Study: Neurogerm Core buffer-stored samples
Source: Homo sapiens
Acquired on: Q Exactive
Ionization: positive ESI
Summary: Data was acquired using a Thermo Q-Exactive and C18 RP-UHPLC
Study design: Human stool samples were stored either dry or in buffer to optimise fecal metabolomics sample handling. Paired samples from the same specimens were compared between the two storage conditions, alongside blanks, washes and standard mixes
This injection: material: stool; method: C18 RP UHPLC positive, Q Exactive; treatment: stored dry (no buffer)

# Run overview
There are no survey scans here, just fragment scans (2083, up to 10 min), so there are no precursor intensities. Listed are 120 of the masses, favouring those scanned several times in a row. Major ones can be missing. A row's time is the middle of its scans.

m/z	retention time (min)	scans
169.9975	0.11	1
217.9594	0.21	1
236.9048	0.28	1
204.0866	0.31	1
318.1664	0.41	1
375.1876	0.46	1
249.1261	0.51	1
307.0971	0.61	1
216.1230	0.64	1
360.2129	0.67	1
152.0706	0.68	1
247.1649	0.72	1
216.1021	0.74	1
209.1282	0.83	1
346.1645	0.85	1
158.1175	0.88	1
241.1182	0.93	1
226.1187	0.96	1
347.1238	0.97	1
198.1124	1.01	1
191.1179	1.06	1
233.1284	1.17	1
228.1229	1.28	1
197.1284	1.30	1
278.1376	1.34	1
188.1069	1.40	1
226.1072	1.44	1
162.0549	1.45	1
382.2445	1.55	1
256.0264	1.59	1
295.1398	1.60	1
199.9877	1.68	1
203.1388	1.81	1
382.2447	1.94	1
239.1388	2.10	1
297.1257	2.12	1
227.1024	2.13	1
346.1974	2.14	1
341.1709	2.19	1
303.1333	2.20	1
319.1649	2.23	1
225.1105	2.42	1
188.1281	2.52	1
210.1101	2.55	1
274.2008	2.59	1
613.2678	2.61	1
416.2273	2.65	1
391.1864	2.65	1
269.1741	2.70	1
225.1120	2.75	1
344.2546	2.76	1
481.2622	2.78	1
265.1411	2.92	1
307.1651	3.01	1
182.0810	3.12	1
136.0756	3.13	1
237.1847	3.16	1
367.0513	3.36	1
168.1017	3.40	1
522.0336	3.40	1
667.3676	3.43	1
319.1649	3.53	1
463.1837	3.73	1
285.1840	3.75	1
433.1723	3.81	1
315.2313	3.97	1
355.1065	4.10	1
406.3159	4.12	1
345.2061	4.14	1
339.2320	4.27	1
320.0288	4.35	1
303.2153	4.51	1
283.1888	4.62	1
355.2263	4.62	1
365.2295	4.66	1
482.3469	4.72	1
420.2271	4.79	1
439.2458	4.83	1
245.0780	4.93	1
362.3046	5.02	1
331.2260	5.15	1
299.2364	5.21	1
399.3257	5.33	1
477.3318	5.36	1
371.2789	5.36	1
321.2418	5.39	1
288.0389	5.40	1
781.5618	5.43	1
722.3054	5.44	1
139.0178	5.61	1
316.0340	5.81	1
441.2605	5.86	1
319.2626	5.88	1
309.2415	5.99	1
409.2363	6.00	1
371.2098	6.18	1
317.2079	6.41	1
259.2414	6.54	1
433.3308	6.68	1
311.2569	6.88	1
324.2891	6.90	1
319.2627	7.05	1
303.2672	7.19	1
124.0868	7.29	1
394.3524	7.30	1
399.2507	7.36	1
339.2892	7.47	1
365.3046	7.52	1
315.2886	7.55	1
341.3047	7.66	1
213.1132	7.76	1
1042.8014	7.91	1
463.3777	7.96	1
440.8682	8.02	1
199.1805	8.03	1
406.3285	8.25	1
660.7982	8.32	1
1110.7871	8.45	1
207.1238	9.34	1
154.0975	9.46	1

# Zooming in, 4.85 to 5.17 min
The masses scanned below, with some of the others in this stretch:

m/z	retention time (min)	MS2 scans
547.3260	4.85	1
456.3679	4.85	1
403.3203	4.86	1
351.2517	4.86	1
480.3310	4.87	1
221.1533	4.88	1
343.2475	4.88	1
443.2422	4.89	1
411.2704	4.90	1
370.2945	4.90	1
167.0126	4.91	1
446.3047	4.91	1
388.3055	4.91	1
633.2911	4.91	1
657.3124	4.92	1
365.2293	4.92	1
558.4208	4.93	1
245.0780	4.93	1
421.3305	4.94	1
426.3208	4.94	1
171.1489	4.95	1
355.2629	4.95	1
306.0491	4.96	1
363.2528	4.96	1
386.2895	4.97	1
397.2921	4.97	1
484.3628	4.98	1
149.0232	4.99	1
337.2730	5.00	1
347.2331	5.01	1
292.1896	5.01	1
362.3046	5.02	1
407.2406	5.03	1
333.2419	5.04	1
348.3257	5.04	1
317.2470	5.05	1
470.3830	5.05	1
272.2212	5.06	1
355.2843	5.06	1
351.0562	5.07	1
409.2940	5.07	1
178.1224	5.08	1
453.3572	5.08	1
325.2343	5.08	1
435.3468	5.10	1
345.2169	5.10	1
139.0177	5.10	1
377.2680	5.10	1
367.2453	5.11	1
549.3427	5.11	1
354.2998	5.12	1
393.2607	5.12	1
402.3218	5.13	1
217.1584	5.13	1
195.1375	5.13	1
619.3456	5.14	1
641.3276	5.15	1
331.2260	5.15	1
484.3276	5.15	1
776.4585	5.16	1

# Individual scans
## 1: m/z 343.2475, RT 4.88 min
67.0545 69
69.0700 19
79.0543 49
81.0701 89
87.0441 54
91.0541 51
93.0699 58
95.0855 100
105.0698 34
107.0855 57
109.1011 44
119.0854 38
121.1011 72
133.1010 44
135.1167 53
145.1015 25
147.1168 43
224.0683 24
C19H35O5+; most likely C19H34O5 as [M+H]+. No structure assigned. (p = 0.82).
Annotated peaks: 67.0545 C5H7+; 69.0700 C5H9+; 79.0543 C6H7+; 81.0701 C6H9+; 87.0441 C4H7O2+; 91.0541 C7H7+; 93.0699 C7H9+; 95.0855 C7H11+; 105.0698 C8H9+; 107.0855 C8H11+; 109.1011 C8H13+; 119.0854 C9H11+; 121.1011 C9H13+; 133.1010 C10H13+; 135.1167 C10H15+; 145.1015 C11H13+; 147.1168 C11H15+

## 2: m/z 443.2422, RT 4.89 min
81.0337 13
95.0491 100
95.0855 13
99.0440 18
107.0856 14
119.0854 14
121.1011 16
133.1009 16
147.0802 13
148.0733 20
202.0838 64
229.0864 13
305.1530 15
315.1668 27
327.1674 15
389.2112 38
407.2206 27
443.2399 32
Ion formula C26H35O6+; adduct and structure open. (p = 1.00).
Annotated peaks: 81.0337 C5H5O+; 95.0491 C6H7O+; 95.0855 C7H11+; 99.0440 C5H7O2+; 107.0856 C8H11+; 119.0854 C9H11+; 121.1011 C9H13+; 133.1009 C10H13+; 147.0802 C10H11O+; 229.0864 C14H13O3+; 389.2112 C26H29O3+ (loss of 3 H2O); 407.2206 C26H31O4+ (loss of 2 H2O); 443.2399 precursor

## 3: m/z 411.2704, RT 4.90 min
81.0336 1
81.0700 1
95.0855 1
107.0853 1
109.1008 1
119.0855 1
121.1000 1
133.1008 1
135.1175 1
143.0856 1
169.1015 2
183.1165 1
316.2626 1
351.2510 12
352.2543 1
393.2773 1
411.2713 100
C21H40NaO6+; most likely C21H40O6 as [M+Na]+. No structure assigned. (p = 0.95).
Annotated peaks: 81.0336 C5H5O+; 81.0700 C6H9+; 95.0855 C7H11+; 107.0853 C8H11+; 109.1008 C8H13+; 119.0855 C9H11+; 133.1008 C10H13+; 135.1175 C10H15+; 143.0856 C11H11+; 169.1015 C13H13+; 183.1165 C14H15+; 351.2510 C19H36NaO4+ (loss of C2H4O2); 411.2713 precursor

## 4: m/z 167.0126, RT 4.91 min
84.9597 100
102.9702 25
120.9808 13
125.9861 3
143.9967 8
Likely inorganic or metal-containing ion. (p = 0.80)

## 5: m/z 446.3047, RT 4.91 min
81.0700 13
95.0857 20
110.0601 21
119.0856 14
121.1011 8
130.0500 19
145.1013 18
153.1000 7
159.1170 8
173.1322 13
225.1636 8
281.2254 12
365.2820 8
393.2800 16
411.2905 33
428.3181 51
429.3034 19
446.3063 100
Fragments with one fitting formula: 173.1322 C13H17+, 159.1170 C12H15+, 145.1013 C11H13+, 130.0500 C5H8NO3+, 121.1011 C9H13+, 119.0856 C9H11+, 110.0601 C6H8NO+, 95.0857 C7H11+, 81.0700 C6H9+.

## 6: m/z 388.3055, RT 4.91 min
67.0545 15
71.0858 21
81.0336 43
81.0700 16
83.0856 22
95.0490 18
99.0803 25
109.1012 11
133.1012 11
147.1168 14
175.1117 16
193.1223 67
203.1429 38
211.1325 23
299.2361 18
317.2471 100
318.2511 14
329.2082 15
C21H42NO5+; most likely C21H38O5 as [M+NH4]+. No structure assigned. (p = 0.91). Likely class: Fatty Acyls.
Annotated peaks: 67.0545 C5H7+; 71.0858 C5H11+; 81.0336 C5H5O+; 81.0700 C6H9+; 83.0856 C6H11+; 95.0490 C6H7O+; 99.0803 C6H11O+; 109.1012 C8H13+; 133.1012 C10H13+; 147.1168 C11H15+; 175.1117 C12H15O+; 193.1223 C12H17O2+; 203.1429 C14H19O+; 211.1325 C12H19O3+; 299.2361 C21H31O+; 317.2471 C21H33O2+

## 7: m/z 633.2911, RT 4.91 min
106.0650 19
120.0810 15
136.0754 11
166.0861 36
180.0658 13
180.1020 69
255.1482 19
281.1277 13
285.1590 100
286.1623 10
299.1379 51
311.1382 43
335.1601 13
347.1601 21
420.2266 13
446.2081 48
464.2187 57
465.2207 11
Ion formula C34H41N4O8+; adduct and structure open. (p = 0.92). Likely class: Tetrapyrroles and derivatives.
Annotated peaks: 106.0650 C7H8N+; 120.0810 C8H10N+; 136.0754 C8H10NO+; 166.0861 C9H12NO2+; 180.0658 C9H10NO3+; 180.1020 C10H14NO2+; 255.1482 C16H19N2O+; 281.1277 C17H17N2O2+; 285.1590 C17H21N2O2+; 299.1379 C17H19N2O3+; 311.1382 C18H19N2O3+; 335.1601 C17H23N2O5+; 347.1601 C18H23N2O5+; 420.2266 C25H30N3O3+; 446.2081 C26H28N3O4+ (loss of C8H13NO4); 464.2187 C26H30N3O5+ (loss of C8H11NO3)

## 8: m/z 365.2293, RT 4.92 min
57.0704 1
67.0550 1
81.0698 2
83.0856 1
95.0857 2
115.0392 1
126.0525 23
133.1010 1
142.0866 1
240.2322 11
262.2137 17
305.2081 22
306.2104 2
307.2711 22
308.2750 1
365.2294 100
Elutes with scan 1, and together they fit one molecule, C19H34O5, as [M+H]+ there and [M+Na]+ here. So this ion is probably C19H34NaO5+.

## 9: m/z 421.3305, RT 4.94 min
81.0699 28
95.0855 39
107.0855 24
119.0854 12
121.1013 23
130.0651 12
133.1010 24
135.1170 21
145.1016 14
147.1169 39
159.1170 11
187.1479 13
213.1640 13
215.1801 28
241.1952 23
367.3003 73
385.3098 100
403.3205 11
Level 3: related to the [M+H-H2O]+ ion of cholic acid, CC(CCC(=O)O)C1CCC2C3C(O)CC4CC(O)CCC4(C)C3CC(O)C12C, with +C2H6 (+30.0470 Da). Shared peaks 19, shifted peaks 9. That gives C26H45O4+. Treat the relationship as a lead only.
Annotated peaks: 81.0699 C6H9+; 95.0855 C7H11+; 107.0855 C8H11+; 119.0854 C9H11+; 121.1013 C9H13+; 133.1010 C10H13+; 135.1170 C10H15+; 145.1016 C11H13+; 147.1169 C11H15+; 159.1170 C12H15+; 187.1479 C14H19+; 213.1640 C16H21+; 215.1801 C16H23+; 367.3003 C26H39O+ (loss of 3 H2O); 385.3098 C26H41O2+ (loss of 2 H2O); 403.3205 C26H43O3+ (loss of H2O)

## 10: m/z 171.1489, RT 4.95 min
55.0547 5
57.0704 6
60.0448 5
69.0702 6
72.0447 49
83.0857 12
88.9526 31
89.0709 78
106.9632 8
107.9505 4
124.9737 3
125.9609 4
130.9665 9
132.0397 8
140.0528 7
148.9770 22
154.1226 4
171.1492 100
Ion formula C9H19N2O+; adduct and structure open. (p = 0.96).
Annotated peaks: 55.0547 C4H7+ (loss of C5H12N2O); 57.0704 C4H9+ (loss of C5H10N2O); 60.0448 C2H6NO+ (loss of C7H13N); 69.0702 C5H9+ (loss of C4H10N2O); 72.0447 C3H6NO+ (loss of C6H13N); 83.0857 C6H11+ (loss of C3H8N2O); 89.0709 C3H9N2O+ (loss of C6H10); 154.1226 C9H16NO+ (loss of NH3); 171.1492 precursor
Chance of each structure for C9H18N2O [M+H]+: 3-Cyclohexyl-1,1-dimethylurea, CN(C)C(=O)NC1CCCCC1 (0.37); something else (0.63)

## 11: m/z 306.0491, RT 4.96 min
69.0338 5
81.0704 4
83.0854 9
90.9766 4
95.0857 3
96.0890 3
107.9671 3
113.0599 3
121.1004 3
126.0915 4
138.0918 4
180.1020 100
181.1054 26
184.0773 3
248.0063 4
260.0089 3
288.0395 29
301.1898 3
Precursor loses H2O to 288.0395. Fragments with one fitting formula: 83.0854 C6H11+, 69.0338 C4H5O+. Tentative formulas, best first: C11H17ClN3OS2+ 0.09.

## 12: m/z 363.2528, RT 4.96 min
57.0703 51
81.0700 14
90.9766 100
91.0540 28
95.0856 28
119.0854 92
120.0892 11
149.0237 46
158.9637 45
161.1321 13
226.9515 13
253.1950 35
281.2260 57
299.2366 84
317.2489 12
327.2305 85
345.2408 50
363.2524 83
C22H35O4+; most likely C22H34O4 as [M+H]+. No structure assigned. (p = 0.84).
Annotated peaks: 57.0703 C4H9+; 81.0700 C6H9+; 91.0540 C7H7+; 95.0856 C7H11+; 119.0854 C9H11+; 149.0237 C8H5O3+; 161.1321 C12H17+; 253.1950 C19H25+; 281.2260 C21H29+; 299.2366 C21H31O+ (loss of CH2O2 + H2O); 317.2489 C21H33O2+ (loss of CH2O2); 327.2305 C22H31O2+ (loss of 2 H2O); 345.2408 C22H33O3+ (loss of H2O); 363.2524 precursor
Chance of each structure for C22H34O4 [M+H]+: CC(C(=O)O)C1CCC2C3CCC4CC(O)CCC4(C)C3C(=O)CC12C (0.08); Lycopersiconolide, CC1(O)C(=O)OC2CC3C4CCC5CC(O)CCC5(C)C4CCC3(C)C21 (0.03); something else (0.89)

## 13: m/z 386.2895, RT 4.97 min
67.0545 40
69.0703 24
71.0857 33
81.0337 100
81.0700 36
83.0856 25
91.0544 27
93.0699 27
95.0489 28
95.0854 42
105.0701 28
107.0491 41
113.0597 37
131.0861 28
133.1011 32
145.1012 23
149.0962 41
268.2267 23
Ion formula C21H40NO5+; adduct and structure open. (p = 0.98).
Annotated peaks: 67.0545 C5H7+; 69.0703 C5H9+; 71.0857 C5H11+; 81.0337 C5H5O+; 81.0700 C6H9+; 83.0856 C6H11+; 91.0544 C7H7+; 93.0699 C7H9+; 95.0489 C6H7O+; 95.0854 C7H11+; 105.0701 C8H9+; 107.0491 C7H7O+; 113.0597 C6H9O2+; 131.0861 C10H11+; 133.1011 C10H13+; 145.1012 C11H13+; 149.0962 C10H13O+; 268.2267 C16H30NO2+ (loss of C5H10O3)

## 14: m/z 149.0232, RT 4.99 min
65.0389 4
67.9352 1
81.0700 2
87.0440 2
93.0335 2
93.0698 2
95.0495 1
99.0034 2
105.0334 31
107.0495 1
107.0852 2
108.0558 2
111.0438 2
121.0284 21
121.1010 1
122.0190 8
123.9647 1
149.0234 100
Ion formula C8H5O3+; adduct and structure open. (p = 0.99).
Annotated peaks: 65.0389 C5H5+ (loss of C3O3); 93.0335 C6H5O+ (loss of C2O2); 105.0334 C7H5O+ (loss of CO2); 121.0284 C7H5O2+ (loss of CO); 149.0234 precursor

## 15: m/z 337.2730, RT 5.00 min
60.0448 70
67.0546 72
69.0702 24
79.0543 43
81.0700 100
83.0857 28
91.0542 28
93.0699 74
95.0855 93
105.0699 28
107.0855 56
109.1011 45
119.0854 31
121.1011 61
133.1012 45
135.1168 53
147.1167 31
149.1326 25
C21H37O3+; most likely C21H36O3 as [M+H]+. No structure assigned. (p = 0.72).
Annotated peaks: 67.0546 C5H7+; 69.0702 C5H9+; 79.0543 C6H7+; 81.0700 C6H9+; 83.0857 C6H11+; 91.0542 C7H7+; 93.0699 C7H9+; 95.0855 C7H11+; 105.0699 C8H9+; 107.0855 C8H11+; 109.1011 C8H13+; 119.0854 C9H11+; 121.1011 C9H13+; 133.1012 C10H13+; 135.1168 C10H15+; 147.1167 C11H15+ (loss of C10H22O3); 149.1326 C11H17+ (loss of C10H20O3)

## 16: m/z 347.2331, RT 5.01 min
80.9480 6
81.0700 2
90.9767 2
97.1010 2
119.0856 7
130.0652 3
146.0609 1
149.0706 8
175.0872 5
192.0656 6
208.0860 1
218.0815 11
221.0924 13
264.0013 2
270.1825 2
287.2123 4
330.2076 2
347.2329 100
C20H31N2O3+; most likely C20H30N2O3 as [M+H]+. No structure assigned. (p = 0.87).
Annotated peaks: 81.0700 C6H9+; 97.1010 C7H13+; 119.0856 C9H11+; 130.0652 C9H8N+; 146.0609 C9H8NO+; 149.0706 C8H9N2O+ (loss of C12H22O2); 175.0872 C10H11N2O+ (loss of C10H20O2); 192.0656 C10H10NO3+ (loss of C10H21N); 218.0815 C12H12NO3+ (loss of C8H19N); 221.0924 C11H13N2O3+ (loss of C9H18); 287.2123 C18H27N2O+ (loss of C2H4O2); 330.2076 C20H28NO3+ (loss of NH3); 347.2329 precursor

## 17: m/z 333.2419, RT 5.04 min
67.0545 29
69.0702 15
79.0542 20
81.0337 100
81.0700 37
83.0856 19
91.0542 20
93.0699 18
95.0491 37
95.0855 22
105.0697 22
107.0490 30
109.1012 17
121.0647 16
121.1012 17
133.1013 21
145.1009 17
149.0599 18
Ion formula C21H33O3+; adduct and structure open. (p = 0.97).
Annotated peaks: 67.0545 C5H7+; 69.0702 C5H9+; 79.0542 C6H7+; 81.0337 C5H5O+; 81.0700 C6H9+; 83.0856 C6H11+; 91.0542 C7H7+; 93.0699 C7H9+; 95.0491 C6H7O+; 95.0855 C7H11+; 105.0697 C8H9+; 107.0490 C7H7O+; 109.1012 C8H13+; 121.0647 C8H9O+; 121.1012 C9H13+; 133.1013 C10H13+; 145.1009 C11H13+ (loss of C10H20O3); 149.0599 C9H9O2+ (loss of C12H24O)

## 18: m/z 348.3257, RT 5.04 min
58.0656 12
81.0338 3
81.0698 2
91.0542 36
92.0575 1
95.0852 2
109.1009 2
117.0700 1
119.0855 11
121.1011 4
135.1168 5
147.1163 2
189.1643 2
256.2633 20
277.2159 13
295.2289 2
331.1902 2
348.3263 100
C23H42NO+; most likely C23H42NO as [M]+. No structure assigned. (p = 0.88). Likely class: Benzene and substituted derivatives.
Annotated peaks: 58.0656 C3H8N+; 81.0338 C5H5O+; 81.0698 C6H9+; 91.0542 C7H7+; 95.0852 C7H11+; 109.1009 C8H13+; 117.0700 C9H9+; 119.0855 C9H11+; 121.1011 C9H13+; 135.1168 C10H15+; 147.1163 C11H15+; 189.1643 C14H21+ (loss of C9H21NO); 256.2633 C16H34NO+ (loss of C7H8); 348.3263 precursor
Chance of each structure for C23H42NO [M]+: C[N+](C)(CCCCCCCCCCCCCCO)Cc1ccccc1 (in silico) (0.18); something else (0.82)

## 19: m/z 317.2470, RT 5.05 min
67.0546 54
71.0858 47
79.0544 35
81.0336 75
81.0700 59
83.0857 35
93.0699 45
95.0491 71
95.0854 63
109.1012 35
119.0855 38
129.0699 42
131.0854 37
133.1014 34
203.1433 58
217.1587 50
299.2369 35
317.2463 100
Ion formula C21H33O2+; adduct and structure open. (p = 0.99).
Annotated peaks: 67.0546 C5H7+; 71.0858 C5H11+; 79.0544 C6H7+; 81.0336 C5H5O+; 81.0700 C6H9+; 83.0857 C6H11+; 93.0699 C7H9+; 95.0491 C6H7O+; 95.0854 C7H11+; 109.1012 C8H13+; 119.0855 C9H11+ (loss of C12H22O2); 129.0699 C10H9+ (loss of C11H24O2); 131.0854 C10H11+ (loss of C11H22O2); 133.1014 C10H13+ (loss of C11H20O2); 203.1433 C14H19O+ (loss of C7H14O); 217.1587 C15H21O+ (loss of C6H12O); 299.2369 C21H31O+ (loss of H2O); 317.2463 precursor
Chance of each structure for C21H32O2 [M+H]+: CCCCCC(=O)C=CC=CCCCCCCCc1ccco1 (in silico) (0.11); something else (0.89)

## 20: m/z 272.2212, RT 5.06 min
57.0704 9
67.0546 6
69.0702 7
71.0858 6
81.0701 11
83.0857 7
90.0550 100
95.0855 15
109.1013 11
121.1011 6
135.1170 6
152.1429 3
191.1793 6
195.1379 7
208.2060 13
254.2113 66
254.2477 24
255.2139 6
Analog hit: Lauric isopropanolamide | CCCCCCCCCCCC(=O)NCC(C)O | [M+H]+ | delta +13.9793 | +O -H2. (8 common, 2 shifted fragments) Formula C15H29NO3, [M+H]+. The scaffold is a hypothesis.
Annotated peaks: 67.0546 C5H7+; 71.0858 C5H11+; 81.0701 C6H9+ (loss of C9H21NO3); 83.0857 C6H11+ (loss of C9H19NO3); 90.0550 C3H8NO2+ (loss of C12H22O); 95.0855 C7H11+ (loss of C8H19NO3); 109.1013 C8H13+ (loss of C7H17NO3); 254.2113 C15H28NO2+ (loss of H2O)

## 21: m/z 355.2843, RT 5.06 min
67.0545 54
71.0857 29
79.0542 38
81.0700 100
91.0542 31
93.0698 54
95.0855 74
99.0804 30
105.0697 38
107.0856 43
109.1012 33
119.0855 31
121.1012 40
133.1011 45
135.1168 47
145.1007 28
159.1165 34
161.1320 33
C21H39O4+; most likely C21H38O4 as [M+H]+. No structure assigned. (p = 0.81).
Annotated peaks: 67.0545 C5H7+; 71.0857 C5H11+; 79.0542 C6H7+; 81.0700 C6H9+; 91.0542 C7H7+; 93.0698 C7H9+; 95.0855 C7H11+; 99.0804 C6H11O+; 105.0697 C8H9+; 107.0856 C8H11+; 109.1012 C8H13+; 119.0855 C9H11+; 121.1012 C9H13+; 133.1011 C10H13+; 135.1168 C10H15+; 145.1007 C11H13+; 159.1165 C12H15+; 161.1320 C12H17+

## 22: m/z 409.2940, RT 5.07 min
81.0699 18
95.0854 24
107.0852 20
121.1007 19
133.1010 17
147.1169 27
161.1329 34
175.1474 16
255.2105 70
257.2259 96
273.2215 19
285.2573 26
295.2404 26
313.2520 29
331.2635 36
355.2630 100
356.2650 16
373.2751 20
Ion formula C24H41O5+; adduct and structure open. (p = 0.92). Likely class: Steroids and steroid derivatives.
Annotated peaks: 81.0699 C6H9+; 95.0854 C7H11+; 107.0852 C8H11+; 121.1007 C9H13+; 133.1010 C10H13+; 147.1169 C11H15+; 161.1329 C12H17+; 175.1474 C13H19+; 257.2259 C19H29+ (loss of C5H12O5); 273.2215 C19H29O+ (loss of C5H12O4); 285.2573 C21H33+ (loss of C3H8O5); 313.2520 C22H33O+; 331.2635 C22H35O2+ (loss of C2H6O3); 355.2630 C24H35O2+ (loss of 3 H2O); 373.2751 C24H37O3+ (loss of 2 H2O)

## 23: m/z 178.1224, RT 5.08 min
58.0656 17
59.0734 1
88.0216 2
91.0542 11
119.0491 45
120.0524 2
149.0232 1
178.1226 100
Ion formula C11H16NO+; adduct and structure open. (p = 1.00).
Annotated peaks: 58.0656 C3H8N+ (loss of C8H8O); 91.0542 C7H7+ (loss of C4H9NO); 119.0491 C8H7O+ (loss of C3H9N); 178.1226 precursor
Chance of each structure for C11H16NO [M]+: (3-formylphenyl)methyl-trimethylazanium, C[N+](C)(C)Cc1cccc(C=O)c1 (0.34); (2-formylphenyl)methyl-trimethylazanium, C[N+](C)(C)Cc1ccccc1C=O (0.27); trimethyl(phenacyl)azanium, C[N+](C)(C)CC(=O)c1ccccc1 (0.16); (4-formylphenyl)methyl-trimethylazanium, C[N+](C)(C)Cc1ccc(C=O)cc1 (0.04); something else (0.19)

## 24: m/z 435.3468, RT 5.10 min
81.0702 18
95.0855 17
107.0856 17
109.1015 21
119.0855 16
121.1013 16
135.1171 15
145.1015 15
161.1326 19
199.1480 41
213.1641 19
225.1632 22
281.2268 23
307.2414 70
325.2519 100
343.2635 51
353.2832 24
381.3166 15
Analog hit: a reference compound | CC(CC(=O)OCCCO)C1CCC2C3CCC4CC(O)CCC4(C)C3CC(O)C12C | [M+H]+ | delta -1.9793 | +CH2 -O. (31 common, 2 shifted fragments) So [M+H]+ of C27H46O4. The formula is firmer than the structure.
Annotated peaks: 81.0702 C6H9+; 95.0855 C7H11+; 107.0856 C8H11+; 109.1015 C8H13+; 119.0855 C9H11+; 121.1013 C9H13+; 135.1171 C10H15+; 145.1015 C11H13+; 161.1326 C12H17+; 199.1480 C15H19+; 213.1641 C16H21+; 225.1632 C17H21+

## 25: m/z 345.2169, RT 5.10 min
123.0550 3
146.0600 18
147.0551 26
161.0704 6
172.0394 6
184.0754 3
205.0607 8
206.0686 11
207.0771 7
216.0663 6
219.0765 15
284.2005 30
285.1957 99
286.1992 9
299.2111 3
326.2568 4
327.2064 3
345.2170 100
C20H29N2O3+; most likely C20H28N2O3 as [M+H]+. No structure assigned. (p = 0.86).
Annotated peaks: 146.0600 C9H8NO+ (loss of C11H21NO2); 147.0551 C8H7N2O+ (loss of C12H22O2); 161.0704 C9H9N2O+ (loss of C11H20O2); 172.0394 C10H6NO2+ (loss of C10H23NO); 205.0607 C10H9N2O3+ (loss of C10H20); 206.0686 C10H10N2O3+•; 207.0771 C10H11N2O3+ (loss of C10H18); 216.0663 C12H10NO3+ (loss of C8H19N); 219.0765 C11H11N2O3+ (loss of C9H18); 284.2005 C19H26NO+ (loss of CH3NO2); 285.1957 C18H25N2O+ (loss of C2H4O2); 345.2170 precursor

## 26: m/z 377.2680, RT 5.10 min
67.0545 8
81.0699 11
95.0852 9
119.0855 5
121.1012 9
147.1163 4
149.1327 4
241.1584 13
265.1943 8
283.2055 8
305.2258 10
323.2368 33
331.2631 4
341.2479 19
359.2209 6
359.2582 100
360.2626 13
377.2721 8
Ion formula C23H37O4+; adduct and structure open. (p = 1.00).
Annotated peaks: 67.0545 C5H7+; 81.0699 C6H9+; 95.0852 C7H11+; 119.0855 C9H11+; 121.1012 C9H13+; 147.1163 C11H15+; 149.1327 C11H17+; 265.1943 C20H25+; 283.2055 C20H27O+; 305.2258 C23H29+; 323.2368 C23H31O+ (loss of 3 H2O); 331.2631 C22H35O2+ (loss of CH2O2); 341.2479 C23H33O2+ (loss of 2 H2O); 359.2582 C23H35O3+ (loss of H2O); 377.2721 precursor

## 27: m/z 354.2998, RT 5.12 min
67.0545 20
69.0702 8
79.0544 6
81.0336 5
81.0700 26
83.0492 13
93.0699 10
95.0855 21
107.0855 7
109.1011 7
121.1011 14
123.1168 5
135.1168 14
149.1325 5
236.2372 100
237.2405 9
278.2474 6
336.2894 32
C21H40NO3+; most likely C21H39NO3 as [M+H]+. No structure assigned. (p = 0.90).
Annotated peaks: 67.0545 C5H7+; 69.0702 C5H9+; 79.0544 C6H7+; 81.0336 C5H5O+; 81.0700 C6H9+; 83.0492 C5H7O+; 93.0699 C7H9+; 95.0855 C7H11+; 107.0855 C8H11+; 109.1011 C8H13+; 121.1011 C9H13+; 123.1168 C9H15+; 135.1168 C10H15+; 149.1325 C11H17+; 236.2372 C16H30N+ (loss of C5H10O3); 278.2474 C18H32NO+ (loss of C3H8O2); 336.2894 C21H38NO2+ (loss of H2O)

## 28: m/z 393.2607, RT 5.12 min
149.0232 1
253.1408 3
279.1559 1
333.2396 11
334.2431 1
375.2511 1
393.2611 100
C21H38NaO5+; most likely C21H38O5 as [M+Na]+. No structure assigned. (p = 0.98).
Annotated peaks: 253.1408 C12H22NaO4+ (loss of C9H16O); 279.1559 C14H24NaO4+ (loss of C7H14O); 333.2396 C19H34NaO3+ (loss of C2H4O2); 375.2511 C21H36NaO4+ (loss of H2O); 393.2611 precursor

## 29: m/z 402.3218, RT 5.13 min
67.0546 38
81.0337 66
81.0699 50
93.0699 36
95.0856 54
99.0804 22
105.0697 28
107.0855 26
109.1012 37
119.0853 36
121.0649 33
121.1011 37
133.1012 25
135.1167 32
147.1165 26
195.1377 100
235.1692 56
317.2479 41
Tentative formulas, best first: C22H44NO5+ 0.73. Assuming C22H44NO5+: assigned ions: 317.2479 C21H33O2+, 195.1377 C12H19O2+, 147.1165 C11H15+, 135.1167 C10H15+, 133.1012 C10H13+, 121.1011 C9H13+, 121.0649 C8H9O+, 119.0853 C9H11+, 109.1012 C8H13+, 107.0855 C8H11+, 105.0697 C8H9+, 99.0804 C6H11O+, 95.0856 C7H11+, 93.0699 C7H9+, 81.0699 C6H9+, 81.0337 C5H5O+, 67.0546 C5H7+.

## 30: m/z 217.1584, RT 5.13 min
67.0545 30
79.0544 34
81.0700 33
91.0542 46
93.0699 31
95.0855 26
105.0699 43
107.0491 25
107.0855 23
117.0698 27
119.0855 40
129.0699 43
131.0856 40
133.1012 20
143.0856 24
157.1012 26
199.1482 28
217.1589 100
Ion formula C15H21O+; adduct and structure open. (p = 1.00).
Annotated peaks: 67.0545 C5H7+ (loss of C10H14O); 79.0544 C6H7+ (loss of C9H14O); 81.0700 C6H9+ (loss of C9H12O); 91.0542 C7H7+ (loss of C8H14O); 93.0699 C7H9+ (loss of C8H12O); 95.0855 C7H11+ (loss of C8H10O); 105.0699 C8H9+ (loss of C7H12O); 107.0491 C7H7O+ (loss of C8H14); 107.0855 C8H11+ (loss of C7H10O); 117.0698 C9H9+ (loss of C6H12O); 119.0855 C9H11+ (loss of C6H10O); 129.0699 C10H9+ (loss of C5H12O); 131.0856 C10H11+ (loss of C5H10O); 133.1012 C10H13+ (loss of C5H8O); 143.0856 C11H11+ (loss of C4H10O); 157.1012 C12H13+ (loss of C3H8O); 199.1482 C15H19+ (loss of H2O); 217.1589 precursor

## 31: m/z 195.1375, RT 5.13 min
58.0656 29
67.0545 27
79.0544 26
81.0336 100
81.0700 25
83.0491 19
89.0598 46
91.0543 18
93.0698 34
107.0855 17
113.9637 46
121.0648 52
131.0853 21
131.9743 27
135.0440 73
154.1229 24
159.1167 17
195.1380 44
Ion formula C12H19O2+; adduct and structure open. (p = 1.00).
Annotated peaks: 67.0545 C5H7+ (loss of C7H12O2); 79.0544 C6H7+ (loss of C6H12O2); 81.0336 C5H5O+ (loss of C7H14O); 81.0700 C6H9+ (loss of C6H10O2); 83.0491 C5H7O+ (loss of C7H12O); 91.0543 C7H7+ (loss of C5H12O2); 93.0698 C7H9+ (loss of C5H10O2); 107.0855 C8H11+ (loss of C4H8O2); 121.0648 C8H9O+ (loss of C4H10O); 131.0853 C10H11+; 159.1167 C12H15+ (loss of 2 H2O); 195.1380 precursor

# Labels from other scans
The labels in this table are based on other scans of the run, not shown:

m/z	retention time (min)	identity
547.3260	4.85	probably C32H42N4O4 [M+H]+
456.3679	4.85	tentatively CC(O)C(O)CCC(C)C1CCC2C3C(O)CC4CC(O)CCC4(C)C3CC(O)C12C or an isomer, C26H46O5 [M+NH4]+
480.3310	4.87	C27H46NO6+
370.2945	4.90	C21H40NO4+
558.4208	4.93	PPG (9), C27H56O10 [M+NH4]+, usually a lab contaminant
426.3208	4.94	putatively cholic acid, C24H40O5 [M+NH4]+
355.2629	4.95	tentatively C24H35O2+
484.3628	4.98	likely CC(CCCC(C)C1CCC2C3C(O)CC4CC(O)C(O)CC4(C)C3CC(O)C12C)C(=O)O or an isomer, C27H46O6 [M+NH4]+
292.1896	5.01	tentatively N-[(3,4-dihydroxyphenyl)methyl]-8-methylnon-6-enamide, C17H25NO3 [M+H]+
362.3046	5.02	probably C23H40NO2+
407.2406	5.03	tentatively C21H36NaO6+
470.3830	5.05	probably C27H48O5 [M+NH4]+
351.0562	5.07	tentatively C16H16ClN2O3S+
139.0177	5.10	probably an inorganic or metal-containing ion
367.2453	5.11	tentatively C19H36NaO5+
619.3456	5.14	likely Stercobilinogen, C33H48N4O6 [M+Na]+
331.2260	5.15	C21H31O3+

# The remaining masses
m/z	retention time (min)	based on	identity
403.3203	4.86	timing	probably [M+H-2H2O]+ of the molecule that gives 456.3679 (C26H46O5)
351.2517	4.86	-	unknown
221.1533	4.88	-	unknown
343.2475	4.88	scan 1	probably C19H34O5 [M+H]+
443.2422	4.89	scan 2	C26H35O6+
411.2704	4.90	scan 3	probably C21H40O6 [M+Na]+
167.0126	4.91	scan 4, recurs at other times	probably an inorganic or metal-containing ion (perhaps background, or a peak's tail)
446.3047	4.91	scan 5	unknown
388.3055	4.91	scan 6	probably C21H38O5 [M+NH4]+
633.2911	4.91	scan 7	C34H41N4O8+
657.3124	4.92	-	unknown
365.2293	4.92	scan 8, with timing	probably [M+Na]+ of the molecule that gives 343.2475 (C19H34O5)
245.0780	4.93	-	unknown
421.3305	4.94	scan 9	C26H45O4+
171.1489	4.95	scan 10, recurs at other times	C9H19N2O+ (perhaps background, or a peak's tail)
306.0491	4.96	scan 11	unknown
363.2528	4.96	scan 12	probably C22H34O4 [M+H]+
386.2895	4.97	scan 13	C21H40NO5+
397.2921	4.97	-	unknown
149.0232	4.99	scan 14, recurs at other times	C8H5O3+ (perhaps background, or a peak's tail)
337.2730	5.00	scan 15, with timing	probably [M+H-H2O]+ of the molecule that gives 355.2843 (C21H38O4)
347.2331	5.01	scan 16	probably C20H30N2O3 [M+H]+
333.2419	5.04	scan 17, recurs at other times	C21H33O3+ (perhaps background, or a peak's tail)
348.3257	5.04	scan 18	probably C23H42NO [M]+
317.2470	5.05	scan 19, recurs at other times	C21H33O2+ (perhaps background, or a peak's tail)
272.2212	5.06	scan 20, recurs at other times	probably C15H29NO3 [M+H]+ (perhaps background, or a peak's tail)
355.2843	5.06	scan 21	probably C21H38O4 [M+H]+
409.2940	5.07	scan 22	C24H41O5+
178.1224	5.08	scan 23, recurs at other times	C11H16NO+ (perhaps background, or a peak's tail)
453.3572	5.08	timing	probably [M+H]+ of the molecule that gives 470.3830 (C27H48O5)
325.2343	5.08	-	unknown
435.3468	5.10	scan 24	probably C27H46O4 [M+H]+
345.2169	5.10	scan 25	probably C20H28N2O3 [M+H]+
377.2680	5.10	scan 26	C23H37O4+
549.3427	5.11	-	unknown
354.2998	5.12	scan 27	probably C21H39NO3 [M+H]+
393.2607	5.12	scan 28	probably C21H38O5 [M+Na]+
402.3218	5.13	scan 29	unknown
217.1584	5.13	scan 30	C15H21O+
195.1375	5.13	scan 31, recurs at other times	C12H19O2+ (perhaps background, or a peak's tail)
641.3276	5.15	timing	probably [M+2Na-H]+ of the molecule that gives 619.3456 (likely Stercobilinogen)
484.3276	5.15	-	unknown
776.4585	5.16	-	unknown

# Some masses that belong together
- At 4.85 min, 2 masses probably come from one molecule, tentatively CC(O)C(O)CCC(C)C1CCC2C3C(O)CC4CC(O)CCC4(C)C3CC(O)C12C or an isomer (C26H46O5): 456.3679 [M+NH4]+ and 403.3203 [M+H-2H2O]+.
- At 4.88 min, 2 masses probably come from one molecule, C19H34O5: 343.2475 [M+H]+ and 365.2293 [M+Na]+.
- At 5.05 min, 2 masses probably come from one molecule, C27H48O5: 470.3830 [M+NH4]+ and 453.3572 [M+H]+.
- At 5.06 min, 2 masses probably come from one molecule, C21H38O4: 355.2843 [M+H]+ and 337.2730 [M+H-H2O]+.
- At 5.14 min, 2 masses probably come from one molecule, likely Stercobilinogen (C33H48N4O6): 619.3456 [M+Na]+ and 641.3276 [M+2Na-H]+.